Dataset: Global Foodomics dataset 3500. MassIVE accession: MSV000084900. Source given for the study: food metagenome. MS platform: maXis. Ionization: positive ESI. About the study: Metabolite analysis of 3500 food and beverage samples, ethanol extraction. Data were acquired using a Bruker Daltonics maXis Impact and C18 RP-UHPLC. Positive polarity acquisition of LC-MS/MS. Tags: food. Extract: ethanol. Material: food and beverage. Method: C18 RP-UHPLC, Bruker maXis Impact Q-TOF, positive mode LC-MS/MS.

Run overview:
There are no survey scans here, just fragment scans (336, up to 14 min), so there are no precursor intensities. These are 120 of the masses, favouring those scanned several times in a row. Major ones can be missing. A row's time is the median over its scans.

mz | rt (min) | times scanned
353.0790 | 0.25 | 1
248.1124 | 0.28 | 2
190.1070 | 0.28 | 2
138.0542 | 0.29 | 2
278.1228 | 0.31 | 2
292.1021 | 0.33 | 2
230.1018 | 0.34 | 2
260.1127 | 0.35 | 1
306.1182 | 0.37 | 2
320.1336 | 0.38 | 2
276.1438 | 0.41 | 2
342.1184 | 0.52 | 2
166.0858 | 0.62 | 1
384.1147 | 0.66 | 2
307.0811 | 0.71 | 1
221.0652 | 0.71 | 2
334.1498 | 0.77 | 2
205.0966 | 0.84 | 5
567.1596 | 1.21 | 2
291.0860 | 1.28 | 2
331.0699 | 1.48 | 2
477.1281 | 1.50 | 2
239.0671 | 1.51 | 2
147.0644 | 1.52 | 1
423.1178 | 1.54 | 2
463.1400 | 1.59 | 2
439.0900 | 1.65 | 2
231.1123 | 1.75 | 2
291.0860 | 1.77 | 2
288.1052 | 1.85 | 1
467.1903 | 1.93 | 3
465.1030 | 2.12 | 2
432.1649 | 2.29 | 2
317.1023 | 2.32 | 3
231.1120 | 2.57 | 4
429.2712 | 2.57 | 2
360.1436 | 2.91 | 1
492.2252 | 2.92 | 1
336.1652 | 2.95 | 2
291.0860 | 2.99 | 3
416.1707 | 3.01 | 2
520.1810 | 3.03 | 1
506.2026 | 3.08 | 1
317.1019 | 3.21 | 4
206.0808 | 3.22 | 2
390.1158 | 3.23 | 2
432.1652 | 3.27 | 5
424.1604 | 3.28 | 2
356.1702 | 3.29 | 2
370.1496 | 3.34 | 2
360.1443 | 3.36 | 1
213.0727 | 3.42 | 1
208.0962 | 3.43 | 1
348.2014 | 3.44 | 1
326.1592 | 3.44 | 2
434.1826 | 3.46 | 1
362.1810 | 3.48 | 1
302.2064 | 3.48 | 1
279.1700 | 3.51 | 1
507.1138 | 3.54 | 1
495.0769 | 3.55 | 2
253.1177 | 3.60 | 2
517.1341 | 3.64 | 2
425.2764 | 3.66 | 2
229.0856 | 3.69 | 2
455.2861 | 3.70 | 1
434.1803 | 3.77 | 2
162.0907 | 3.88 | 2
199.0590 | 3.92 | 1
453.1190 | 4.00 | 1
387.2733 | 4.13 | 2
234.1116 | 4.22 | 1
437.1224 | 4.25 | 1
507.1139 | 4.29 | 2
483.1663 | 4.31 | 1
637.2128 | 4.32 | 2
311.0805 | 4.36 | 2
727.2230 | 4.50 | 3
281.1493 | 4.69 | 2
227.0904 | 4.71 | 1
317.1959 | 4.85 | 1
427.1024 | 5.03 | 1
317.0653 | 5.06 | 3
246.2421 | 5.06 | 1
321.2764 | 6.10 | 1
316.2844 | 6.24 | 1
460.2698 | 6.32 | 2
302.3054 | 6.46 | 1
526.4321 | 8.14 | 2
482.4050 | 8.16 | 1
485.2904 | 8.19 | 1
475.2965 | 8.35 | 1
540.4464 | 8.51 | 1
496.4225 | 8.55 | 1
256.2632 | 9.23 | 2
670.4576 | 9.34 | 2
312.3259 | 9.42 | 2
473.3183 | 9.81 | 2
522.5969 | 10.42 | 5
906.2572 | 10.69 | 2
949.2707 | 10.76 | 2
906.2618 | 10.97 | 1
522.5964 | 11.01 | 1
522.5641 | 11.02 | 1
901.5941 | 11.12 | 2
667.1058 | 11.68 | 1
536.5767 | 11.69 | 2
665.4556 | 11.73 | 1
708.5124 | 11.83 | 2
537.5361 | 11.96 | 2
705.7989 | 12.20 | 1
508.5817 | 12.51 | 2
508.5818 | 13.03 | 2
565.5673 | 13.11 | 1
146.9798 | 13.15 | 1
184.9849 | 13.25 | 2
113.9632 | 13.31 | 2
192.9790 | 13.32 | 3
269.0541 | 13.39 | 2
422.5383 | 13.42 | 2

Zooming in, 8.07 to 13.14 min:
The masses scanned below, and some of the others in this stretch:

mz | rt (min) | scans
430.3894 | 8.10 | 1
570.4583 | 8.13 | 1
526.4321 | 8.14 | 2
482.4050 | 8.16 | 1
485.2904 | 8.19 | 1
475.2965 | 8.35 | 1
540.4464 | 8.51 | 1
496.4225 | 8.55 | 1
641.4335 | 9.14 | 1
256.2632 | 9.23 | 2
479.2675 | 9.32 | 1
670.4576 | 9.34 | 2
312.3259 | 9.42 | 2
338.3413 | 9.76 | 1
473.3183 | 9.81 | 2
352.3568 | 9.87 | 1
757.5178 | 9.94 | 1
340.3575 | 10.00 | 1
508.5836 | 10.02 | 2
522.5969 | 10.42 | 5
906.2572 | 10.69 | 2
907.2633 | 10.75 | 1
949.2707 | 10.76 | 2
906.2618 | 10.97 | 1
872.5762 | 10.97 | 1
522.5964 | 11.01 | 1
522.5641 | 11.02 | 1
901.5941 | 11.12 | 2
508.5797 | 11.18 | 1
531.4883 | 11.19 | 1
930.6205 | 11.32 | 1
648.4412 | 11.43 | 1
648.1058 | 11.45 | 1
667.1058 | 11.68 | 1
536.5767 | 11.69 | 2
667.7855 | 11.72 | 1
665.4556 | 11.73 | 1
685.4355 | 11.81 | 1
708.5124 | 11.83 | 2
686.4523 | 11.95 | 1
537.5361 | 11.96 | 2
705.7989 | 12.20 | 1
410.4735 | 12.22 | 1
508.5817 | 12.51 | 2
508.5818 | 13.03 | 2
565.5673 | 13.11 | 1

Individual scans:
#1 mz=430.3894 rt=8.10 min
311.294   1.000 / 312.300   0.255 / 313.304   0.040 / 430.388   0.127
[M]+ of C25H52NO4; a weak lead is bis(2-hydroxyethyl)-methyl-(2-octadecanoyloxyethyl)azanium, CCCCCCCCCCCCCCCCCC(=O)OCC[N+](C)(CCO)CCO or something close to it. Estimated probability 0.62.

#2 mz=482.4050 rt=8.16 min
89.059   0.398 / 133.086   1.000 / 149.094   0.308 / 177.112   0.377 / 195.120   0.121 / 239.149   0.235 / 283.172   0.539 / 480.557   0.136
Ion C25H56NO7+, likely [M+NH4]+ of C25H52O7; structure open. Estimated probability 0.86.
Possible structures for C25H52O7 [M+NH4]+ (probability):
CCCCCCCCCCCCCOCCOCCOCCOCCOCCOCCO: 0.24
CCCCCCCCCCCC(C)OCCOCCOCCOCCOCCOCCO (in silico): 0.08
something else: 0.68

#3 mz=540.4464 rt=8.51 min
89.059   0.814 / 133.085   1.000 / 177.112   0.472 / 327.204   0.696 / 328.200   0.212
Ion C28H62NO8+, likely [M+NH4]+ of C28H58O8; structure open. Estimated probability 0.91. Class: Organooxygen compounds. A better scan would help confirm this.
Possible structures for C28H58O8 [M+NH4]+ (probability):
CCCCCCCCCCCCCCOCCOCCOCCOCCOCCOCCOCCO: 0.47
something else: 0.53

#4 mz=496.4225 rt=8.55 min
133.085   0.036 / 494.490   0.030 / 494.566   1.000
Ion formula probably C26H58NO7+. A better scan would help confirm this. Some main peaks are unassigned, so the spectrum may be mixed.

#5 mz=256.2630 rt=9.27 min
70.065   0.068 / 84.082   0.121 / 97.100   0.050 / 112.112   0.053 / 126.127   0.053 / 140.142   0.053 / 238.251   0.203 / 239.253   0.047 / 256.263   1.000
Ion formula C16H34NO+; adduct and structure open. A better scan would help confirm this.

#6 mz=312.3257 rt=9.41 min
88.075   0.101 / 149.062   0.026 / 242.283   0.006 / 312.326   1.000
Ion C20H42NO+, likely [M+H]+ of C20H41NO; structure open. Estimated probability 0.70.

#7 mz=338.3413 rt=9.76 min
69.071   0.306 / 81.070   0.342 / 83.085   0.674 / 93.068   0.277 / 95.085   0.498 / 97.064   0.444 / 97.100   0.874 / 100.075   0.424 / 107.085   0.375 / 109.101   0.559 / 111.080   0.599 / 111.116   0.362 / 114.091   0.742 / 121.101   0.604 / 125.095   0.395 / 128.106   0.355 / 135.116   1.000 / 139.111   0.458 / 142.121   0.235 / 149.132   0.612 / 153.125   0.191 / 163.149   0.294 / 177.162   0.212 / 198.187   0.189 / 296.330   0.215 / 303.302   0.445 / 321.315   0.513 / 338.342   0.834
Losses from the precursor: NH3 to 321.315, C2H2O to 296.330. Ion C22H44NO+, likely [M+H]+ of C22H43NO; structure open. Estimated probability 0.97. Class: Fatty Acyls.

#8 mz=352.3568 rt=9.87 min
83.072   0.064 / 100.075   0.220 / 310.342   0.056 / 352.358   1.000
Ion formula probably C23H46NO+. Estimated probability 0.51.

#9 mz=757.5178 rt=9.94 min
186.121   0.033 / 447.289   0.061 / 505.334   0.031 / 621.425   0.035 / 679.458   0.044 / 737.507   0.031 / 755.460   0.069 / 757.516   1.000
Ion formula probably C43H75NaO7P+. Another ion of the same compound would help confirm this.

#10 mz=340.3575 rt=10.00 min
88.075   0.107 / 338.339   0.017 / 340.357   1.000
Ion C22H46NO+, likely [M+H]+ of C22H45NO; structure open. Estimated probability 0.93.
Possible structures for C22H45NO [M+H]+ (probability):
4-octadecylmorpholine, CCCCCCCCCCCCCCCCCCN1CCOCC1: 0.15
N-octadecylbutanamide, CCCCCCCCCCCCCCCCCCNC(=O)CCC: 0.04
something else: 0.81

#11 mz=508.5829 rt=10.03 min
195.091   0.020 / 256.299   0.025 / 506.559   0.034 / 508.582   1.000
Ion formula probably C35H74N+. A better scan would help confirm this.

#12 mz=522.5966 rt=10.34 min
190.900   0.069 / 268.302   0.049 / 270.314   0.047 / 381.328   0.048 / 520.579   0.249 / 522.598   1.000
Ion formula C36H76N+; adduct and structure open.

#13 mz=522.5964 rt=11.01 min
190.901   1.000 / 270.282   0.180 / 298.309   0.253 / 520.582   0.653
Ion formula C36H76N+; adduct and structure open.

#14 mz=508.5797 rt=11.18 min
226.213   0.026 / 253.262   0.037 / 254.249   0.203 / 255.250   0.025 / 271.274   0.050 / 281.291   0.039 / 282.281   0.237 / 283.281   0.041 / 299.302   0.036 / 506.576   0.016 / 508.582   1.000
Ion formula probably C35H74N+. A better scan would help confirm this.

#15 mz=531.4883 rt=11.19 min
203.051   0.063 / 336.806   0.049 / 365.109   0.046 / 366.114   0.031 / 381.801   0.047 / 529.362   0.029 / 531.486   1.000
Ion formula probably C32H64N2NaO2+. Another ion of the same compound would help confirm this.

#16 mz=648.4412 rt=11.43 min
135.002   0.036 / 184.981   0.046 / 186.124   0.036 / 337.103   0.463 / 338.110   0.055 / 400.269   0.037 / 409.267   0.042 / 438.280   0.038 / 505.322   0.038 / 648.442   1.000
Ion formula probably C39H63NNaO3S+. A better scan would help confirm this.

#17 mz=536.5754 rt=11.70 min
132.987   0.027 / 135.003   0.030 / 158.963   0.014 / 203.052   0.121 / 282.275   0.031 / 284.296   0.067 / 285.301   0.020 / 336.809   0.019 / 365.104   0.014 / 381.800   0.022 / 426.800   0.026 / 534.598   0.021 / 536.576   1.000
Ion formula C36H74NO+; adduct and structure open. A better scan would help confirm this.

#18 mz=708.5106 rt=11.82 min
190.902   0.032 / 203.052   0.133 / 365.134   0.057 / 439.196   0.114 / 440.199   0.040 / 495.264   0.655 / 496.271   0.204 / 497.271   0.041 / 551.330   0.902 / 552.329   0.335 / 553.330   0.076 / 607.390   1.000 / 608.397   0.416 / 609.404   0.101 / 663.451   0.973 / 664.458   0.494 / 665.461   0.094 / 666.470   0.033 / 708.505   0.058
Losses from the precursor: C2H7N to 663.451. Tentative formulas, best first: C44H71NO4P+ 0.11.

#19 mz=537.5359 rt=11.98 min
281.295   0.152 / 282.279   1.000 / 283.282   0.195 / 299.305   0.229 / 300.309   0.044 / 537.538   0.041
[M+H]+ of C34H68N2O2; a weak lead is N-[2-(hexadecanoylamino)ethyl]hexadecanamide, CCCCCCCCCCCCCCCC(=O)NCCNC(=O)CCCCCCCCCCCCCCC or something close to it. Estimated probability 0.68. Class: Fatty Acyls.

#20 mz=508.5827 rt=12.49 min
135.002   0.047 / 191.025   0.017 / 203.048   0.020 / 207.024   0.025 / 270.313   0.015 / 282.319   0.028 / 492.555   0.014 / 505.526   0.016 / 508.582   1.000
Ion formula probably C35H74N+. A better scan would help confirm this.

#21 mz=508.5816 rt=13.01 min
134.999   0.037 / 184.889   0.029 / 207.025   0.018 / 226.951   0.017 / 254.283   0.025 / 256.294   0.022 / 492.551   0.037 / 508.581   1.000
Ion formula C35H74N+; adduct and structure open. A better scan would help confirm this.

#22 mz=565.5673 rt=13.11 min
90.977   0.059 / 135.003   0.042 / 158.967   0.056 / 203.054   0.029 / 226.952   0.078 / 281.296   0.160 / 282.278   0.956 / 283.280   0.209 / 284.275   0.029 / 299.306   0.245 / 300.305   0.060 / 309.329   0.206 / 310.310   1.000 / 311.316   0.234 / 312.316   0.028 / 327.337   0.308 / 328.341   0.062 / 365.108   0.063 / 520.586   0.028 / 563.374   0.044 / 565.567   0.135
[M+H]+ of C36H72N2O2; probably N-[2-(hexadecanoylamino)ethyl]octadecanamide, CCCCCCCCCCCCCCCCCC(=O)NCCNC(=O)CCCCCCCCCCCCCCC or a near isomer. Estimated probability 0.71. Class: Fatty Acyls. A better scan would help confirm this.

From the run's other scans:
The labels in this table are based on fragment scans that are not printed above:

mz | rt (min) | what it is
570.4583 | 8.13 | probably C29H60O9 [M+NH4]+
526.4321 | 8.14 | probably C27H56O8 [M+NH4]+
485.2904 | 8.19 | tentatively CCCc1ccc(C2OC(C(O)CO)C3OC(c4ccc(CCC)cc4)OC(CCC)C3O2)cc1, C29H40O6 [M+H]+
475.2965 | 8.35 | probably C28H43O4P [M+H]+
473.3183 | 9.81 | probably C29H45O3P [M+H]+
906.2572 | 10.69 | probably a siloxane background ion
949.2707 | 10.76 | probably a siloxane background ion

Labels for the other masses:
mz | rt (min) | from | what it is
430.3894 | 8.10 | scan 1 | tentatively bis(2-hydroxyethyl)-methyl-(2-octadecanoyloxyethyl)azanium or an isomer, C25H52NO4 [M]+, usually a lab contaminant
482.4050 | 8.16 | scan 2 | probably C25H52O7 [M+NH4]+
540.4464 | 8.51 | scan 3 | probably C28H58O8 [M+NH4]+
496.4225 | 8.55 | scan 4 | tentatively C26H58NO7+ (the spectrum may be mixed)
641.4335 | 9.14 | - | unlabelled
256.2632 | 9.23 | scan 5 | probably C16H34NO+
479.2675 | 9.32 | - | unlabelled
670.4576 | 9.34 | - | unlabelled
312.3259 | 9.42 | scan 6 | probably C20H41NO [M+H]+
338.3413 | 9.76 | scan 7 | probably C22H43NO [M+H]+
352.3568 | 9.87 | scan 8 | tentatively C23H46NO+
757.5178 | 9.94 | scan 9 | tentatively C43H75NaO7P+
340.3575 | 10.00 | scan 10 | probably C22H45NO [M+H]+
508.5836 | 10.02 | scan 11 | tentatively C35H74N+
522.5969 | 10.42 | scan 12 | probably C36H76N+
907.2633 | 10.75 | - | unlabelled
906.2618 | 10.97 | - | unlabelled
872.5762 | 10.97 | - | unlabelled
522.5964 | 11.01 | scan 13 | probably C36H76N+
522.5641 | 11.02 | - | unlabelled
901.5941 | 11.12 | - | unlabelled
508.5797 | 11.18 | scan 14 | tentatively C35H74N+
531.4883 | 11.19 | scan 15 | tentatively C32H64N2NaO2+
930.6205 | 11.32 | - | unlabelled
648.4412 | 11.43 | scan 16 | tentatively C39H63NNaO3S+
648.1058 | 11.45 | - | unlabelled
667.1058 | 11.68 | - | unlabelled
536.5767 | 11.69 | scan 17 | probably C36H74NO+
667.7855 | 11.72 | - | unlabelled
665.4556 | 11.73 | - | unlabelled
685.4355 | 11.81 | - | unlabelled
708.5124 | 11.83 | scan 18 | unlabelled
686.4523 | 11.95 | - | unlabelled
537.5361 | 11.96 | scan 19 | tentatively N-[2-(hexadecanoylamino)ethyl]hexadecanamide or an isomer, C34H68N2O2 [M+H]+, usually a lab contaminant
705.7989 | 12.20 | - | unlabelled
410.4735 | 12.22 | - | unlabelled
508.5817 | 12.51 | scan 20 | tentatively C35H74N+
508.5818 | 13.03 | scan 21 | probably C35H74N+
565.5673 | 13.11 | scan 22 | likely N-[2-(hexadecanoylamino)ethyl]octadecanamide or an isomer, C36H72N2O2 [M+H]+, usually a lab contaminant